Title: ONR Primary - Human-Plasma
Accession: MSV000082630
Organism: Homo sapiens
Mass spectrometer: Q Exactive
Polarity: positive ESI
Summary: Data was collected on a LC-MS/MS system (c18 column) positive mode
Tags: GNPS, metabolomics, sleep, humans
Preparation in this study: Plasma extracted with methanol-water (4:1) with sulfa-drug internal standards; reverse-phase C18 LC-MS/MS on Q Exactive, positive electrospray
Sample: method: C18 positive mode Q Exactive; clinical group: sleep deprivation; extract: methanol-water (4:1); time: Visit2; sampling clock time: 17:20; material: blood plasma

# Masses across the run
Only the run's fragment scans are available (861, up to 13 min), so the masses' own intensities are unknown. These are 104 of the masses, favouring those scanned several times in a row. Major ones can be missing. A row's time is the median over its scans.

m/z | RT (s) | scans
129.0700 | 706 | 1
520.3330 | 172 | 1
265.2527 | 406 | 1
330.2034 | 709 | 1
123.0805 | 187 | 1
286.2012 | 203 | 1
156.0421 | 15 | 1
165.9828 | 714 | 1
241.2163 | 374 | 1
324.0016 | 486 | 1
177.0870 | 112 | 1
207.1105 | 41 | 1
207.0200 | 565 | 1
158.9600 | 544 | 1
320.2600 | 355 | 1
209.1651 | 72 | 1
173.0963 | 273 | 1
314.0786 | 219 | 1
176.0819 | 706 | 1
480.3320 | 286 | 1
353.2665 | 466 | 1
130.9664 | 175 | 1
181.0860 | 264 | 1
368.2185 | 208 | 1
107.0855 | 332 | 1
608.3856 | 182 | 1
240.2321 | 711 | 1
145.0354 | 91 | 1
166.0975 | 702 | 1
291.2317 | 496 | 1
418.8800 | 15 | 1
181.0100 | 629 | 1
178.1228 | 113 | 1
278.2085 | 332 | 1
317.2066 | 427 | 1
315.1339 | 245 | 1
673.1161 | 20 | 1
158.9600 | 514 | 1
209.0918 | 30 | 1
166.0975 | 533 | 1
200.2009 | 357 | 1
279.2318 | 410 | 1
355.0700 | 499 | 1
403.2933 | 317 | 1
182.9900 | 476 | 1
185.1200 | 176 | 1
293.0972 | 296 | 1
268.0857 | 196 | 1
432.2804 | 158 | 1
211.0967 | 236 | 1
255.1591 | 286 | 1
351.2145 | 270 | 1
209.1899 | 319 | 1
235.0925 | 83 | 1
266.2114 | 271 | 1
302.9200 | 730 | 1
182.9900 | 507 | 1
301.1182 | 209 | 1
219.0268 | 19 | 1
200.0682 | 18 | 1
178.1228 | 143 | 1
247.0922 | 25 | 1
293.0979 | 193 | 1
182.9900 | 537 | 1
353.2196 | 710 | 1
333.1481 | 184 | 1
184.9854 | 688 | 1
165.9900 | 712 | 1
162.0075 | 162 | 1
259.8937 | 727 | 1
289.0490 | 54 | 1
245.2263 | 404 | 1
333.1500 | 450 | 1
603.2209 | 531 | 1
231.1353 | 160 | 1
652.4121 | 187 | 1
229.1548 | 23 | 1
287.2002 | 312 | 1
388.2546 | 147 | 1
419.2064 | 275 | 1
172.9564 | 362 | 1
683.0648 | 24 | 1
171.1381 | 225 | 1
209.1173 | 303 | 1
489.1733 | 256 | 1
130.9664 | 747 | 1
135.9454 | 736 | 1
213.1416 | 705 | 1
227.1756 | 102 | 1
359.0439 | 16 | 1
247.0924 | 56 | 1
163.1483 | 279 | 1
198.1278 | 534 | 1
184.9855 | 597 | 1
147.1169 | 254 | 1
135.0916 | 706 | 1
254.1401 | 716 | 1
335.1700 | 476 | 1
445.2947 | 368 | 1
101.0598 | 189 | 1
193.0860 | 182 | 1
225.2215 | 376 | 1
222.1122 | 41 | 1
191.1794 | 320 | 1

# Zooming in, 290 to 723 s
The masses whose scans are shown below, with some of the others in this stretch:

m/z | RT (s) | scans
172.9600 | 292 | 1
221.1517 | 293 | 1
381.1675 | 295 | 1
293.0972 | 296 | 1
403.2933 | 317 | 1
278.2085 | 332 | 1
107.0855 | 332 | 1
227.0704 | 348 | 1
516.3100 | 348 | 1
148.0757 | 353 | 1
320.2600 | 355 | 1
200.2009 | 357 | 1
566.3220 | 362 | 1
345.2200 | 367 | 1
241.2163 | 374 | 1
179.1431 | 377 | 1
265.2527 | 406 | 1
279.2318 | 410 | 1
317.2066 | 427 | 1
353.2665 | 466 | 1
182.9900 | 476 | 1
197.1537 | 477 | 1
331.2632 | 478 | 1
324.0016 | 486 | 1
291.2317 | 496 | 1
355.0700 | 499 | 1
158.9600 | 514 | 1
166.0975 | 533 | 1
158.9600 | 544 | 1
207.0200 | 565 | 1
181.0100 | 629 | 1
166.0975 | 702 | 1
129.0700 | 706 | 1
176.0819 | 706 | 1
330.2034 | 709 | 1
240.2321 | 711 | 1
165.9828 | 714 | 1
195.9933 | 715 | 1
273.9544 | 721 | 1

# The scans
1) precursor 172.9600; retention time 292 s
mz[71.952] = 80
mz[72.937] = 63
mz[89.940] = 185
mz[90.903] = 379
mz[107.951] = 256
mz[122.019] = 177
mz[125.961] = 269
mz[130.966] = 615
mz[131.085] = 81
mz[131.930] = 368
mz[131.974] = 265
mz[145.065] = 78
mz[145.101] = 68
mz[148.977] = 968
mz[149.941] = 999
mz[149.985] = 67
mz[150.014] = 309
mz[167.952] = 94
Likely inorganic or metal-containing ion. Estimated probability 0.80.

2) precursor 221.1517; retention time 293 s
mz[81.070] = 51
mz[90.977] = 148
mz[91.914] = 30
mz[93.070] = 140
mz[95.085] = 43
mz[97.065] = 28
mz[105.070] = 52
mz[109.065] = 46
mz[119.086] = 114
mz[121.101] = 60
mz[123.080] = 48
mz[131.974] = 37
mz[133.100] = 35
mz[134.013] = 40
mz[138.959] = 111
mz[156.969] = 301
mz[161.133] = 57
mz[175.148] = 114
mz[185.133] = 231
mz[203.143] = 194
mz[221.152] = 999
Composition C12H22NaO2+; not identified further. Another ion of the same compound would help confirm this.

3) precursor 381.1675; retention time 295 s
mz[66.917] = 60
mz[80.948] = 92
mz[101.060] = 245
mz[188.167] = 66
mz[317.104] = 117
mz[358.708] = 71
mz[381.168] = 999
Best ion formula, uncertain: C21H26NaO5+.

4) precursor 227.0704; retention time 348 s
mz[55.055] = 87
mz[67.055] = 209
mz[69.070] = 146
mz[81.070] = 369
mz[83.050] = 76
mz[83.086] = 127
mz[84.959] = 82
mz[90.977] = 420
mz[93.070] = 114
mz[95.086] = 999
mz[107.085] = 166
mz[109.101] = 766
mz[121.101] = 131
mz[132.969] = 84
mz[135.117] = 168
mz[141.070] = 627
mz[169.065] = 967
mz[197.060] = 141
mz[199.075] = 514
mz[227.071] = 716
Best ion formula, uncertain: C14H11O3+.

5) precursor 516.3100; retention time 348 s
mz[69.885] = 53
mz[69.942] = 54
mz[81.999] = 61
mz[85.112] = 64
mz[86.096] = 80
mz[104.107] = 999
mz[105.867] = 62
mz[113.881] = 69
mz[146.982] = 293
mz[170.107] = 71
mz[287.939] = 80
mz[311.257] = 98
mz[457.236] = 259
Precursor loses C3H9N to 457.236. Fragments with one fitting formula: 104.107 C5H14NO+, 86.096 C5H12N+. Commonly read as 104.107 (choline), though other structures fit. No confident formula. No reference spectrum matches.

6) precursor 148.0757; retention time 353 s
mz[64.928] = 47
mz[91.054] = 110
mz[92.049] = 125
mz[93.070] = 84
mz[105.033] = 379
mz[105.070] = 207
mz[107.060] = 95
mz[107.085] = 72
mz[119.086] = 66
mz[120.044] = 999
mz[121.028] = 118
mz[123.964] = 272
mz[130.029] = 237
C9H10NO+; most likely C9H9NO as [M+H]+. No structure assigned. Estimated probability 0.71.
Peaks:
- 91.054 C7H7+ (loss of C2H3NO)
- 92.049 C6H6N+ (loss of C3H4O)
- 93.070 C7H9+ (loss of C2HNO)
- 105.033 C7H5O+ (loss of C2H5N)
- 105.070 C8H9+ (loss of HNCO)
- 120.044 C7H6NO+ (loss of C2H4)
Ranked candidates for C9H11NO2 [M+H-H2O]+:
- benzocaine, CCOC(=O)c1ccc(N)cc1 (0.13)
- not listed (0.87)

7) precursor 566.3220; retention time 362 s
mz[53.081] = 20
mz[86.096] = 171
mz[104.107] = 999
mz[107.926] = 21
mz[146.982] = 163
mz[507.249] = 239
Tentatively the lipid LPC 20:4 (C28H50NO7P, [M+Na]+). Estimated probability 0.54.
Peaks:
- 86.096 C5H12N+
- 104.107 C5H14NO+
- 146.982 C2H5NaO4P+
- 507.249 C25H41NaO7P+ (loss of C3H9N)

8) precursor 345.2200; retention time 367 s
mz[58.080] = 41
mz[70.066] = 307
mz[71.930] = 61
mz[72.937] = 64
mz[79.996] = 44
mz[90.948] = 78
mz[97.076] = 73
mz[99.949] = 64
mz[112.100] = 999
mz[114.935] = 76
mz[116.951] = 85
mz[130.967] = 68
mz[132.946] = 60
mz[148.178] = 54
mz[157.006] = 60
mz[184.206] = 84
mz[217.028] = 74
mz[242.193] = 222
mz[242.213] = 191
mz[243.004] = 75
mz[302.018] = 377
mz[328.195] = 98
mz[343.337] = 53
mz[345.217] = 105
Fragments with one fitting formula: 97.076 C5H9N2+, 70.066 C4H8N+. Commonly read as 70.066 (proline immonium), though other structures fit. No confident formula. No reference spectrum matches.

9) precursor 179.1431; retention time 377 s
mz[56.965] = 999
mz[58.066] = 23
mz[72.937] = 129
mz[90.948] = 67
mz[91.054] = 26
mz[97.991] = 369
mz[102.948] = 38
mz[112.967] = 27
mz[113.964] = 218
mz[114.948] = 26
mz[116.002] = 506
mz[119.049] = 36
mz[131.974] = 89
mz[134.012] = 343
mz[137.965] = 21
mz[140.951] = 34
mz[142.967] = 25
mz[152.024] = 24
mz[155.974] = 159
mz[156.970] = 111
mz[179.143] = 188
Best ion formula, uncertain: C12H19O+. May be an in-source fragment. Much of the strong signal is not assigned to this ion.

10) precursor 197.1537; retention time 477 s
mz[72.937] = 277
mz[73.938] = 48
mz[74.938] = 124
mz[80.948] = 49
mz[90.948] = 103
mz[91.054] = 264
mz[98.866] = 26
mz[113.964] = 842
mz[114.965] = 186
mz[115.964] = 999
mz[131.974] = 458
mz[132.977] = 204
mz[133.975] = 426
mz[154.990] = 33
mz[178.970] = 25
Likely inorganic or metal-containing ion. Estimated probability 0.80.

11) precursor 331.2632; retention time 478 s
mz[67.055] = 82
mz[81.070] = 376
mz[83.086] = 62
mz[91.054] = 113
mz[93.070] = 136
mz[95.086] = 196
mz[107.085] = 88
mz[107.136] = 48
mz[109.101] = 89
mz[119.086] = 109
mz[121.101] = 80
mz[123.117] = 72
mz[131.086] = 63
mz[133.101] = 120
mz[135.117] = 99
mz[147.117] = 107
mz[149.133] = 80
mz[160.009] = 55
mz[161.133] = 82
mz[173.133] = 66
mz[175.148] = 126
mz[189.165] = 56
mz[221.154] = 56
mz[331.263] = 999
Tentatively the lipid FA 22:4;O (C22H36O3, [M+H-H2O]+). Estimated probability 0.81.
Peaks:
- 67.055 C5H7+
- 81.070 C6H9+
- 83.086 C6H11+
- 91.054 C7H7+
- 93.070 C7H9+
- 95.086 C7H11+
- 107.085 C8H11+
- 109.101 C8H13+
- 119.086 C9H11+
- 121.101 C9H13+
- 123.117 C9H15+
- 131.086 C10H11+
- 133.101 C10H13+
- 135.117 C10H15+
- 147.117 C11H15+
- 149.133 C11H17+
- 161.133 C12H17+
- 173.133 C13H17+
- 175.148 C13H19+
- 189.165 C14H21+
- 221.154 C14H21O2+
- 331.263 precursor

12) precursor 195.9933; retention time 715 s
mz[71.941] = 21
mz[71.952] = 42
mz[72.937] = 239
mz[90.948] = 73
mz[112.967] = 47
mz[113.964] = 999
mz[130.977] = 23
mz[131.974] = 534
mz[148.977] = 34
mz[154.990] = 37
Likely inorganic or metal-containing ion. Estimated probability 0.80.

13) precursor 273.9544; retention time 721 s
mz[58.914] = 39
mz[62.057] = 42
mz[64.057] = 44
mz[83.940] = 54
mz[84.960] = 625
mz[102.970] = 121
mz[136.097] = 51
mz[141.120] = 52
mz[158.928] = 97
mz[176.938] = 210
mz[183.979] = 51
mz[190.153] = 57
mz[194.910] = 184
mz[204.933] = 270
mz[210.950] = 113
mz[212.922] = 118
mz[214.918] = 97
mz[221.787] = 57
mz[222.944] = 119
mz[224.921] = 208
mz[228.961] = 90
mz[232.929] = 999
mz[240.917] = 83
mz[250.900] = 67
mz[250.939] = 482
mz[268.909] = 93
Likely inorganic or metal-containing ion. Estimated probability 0.80.

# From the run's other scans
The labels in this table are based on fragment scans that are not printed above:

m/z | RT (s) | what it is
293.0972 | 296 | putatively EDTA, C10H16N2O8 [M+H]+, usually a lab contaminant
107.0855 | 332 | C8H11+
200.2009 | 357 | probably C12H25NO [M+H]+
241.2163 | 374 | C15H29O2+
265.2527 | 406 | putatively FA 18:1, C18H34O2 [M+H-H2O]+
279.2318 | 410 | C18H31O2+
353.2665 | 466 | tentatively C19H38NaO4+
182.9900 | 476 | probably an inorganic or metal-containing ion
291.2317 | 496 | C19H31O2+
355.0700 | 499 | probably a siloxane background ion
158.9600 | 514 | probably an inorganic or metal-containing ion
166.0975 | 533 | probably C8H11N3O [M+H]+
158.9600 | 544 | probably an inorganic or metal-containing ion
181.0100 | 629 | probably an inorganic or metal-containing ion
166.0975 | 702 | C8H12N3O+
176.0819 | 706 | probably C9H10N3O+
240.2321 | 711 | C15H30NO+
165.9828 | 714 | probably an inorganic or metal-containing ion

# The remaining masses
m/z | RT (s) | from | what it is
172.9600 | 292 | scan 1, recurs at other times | probably an inorganic or metal-containing ion (perhaps background, or a peak's tail)
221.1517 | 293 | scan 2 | probably C12H22NaO2+
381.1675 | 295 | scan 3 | tentatively C21H26NaO5+
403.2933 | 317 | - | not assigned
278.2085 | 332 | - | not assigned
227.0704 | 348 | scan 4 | tentatively C14H11O3+
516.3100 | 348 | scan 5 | not assigned
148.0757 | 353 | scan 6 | probably C9H9NO [M+H]+
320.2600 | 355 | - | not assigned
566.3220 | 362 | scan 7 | tentatively LPC 20:4, C28H50NO7P [M+Na]+
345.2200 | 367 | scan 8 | not assigned
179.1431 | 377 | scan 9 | tentatively C12H19O+ (the spectrum may be mixed)
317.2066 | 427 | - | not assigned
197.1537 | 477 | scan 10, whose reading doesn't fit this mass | not assigned
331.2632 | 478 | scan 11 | tentatively FA 22:4;O, C22H36O3 [M+H-H2O]+
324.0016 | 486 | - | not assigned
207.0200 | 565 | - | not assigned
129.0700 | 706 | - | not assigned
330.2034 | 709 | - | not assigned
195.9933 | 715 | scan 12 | probably an inorganic or metal-containing ion
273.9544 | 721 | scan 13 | probably an inorganic or metal-containing ion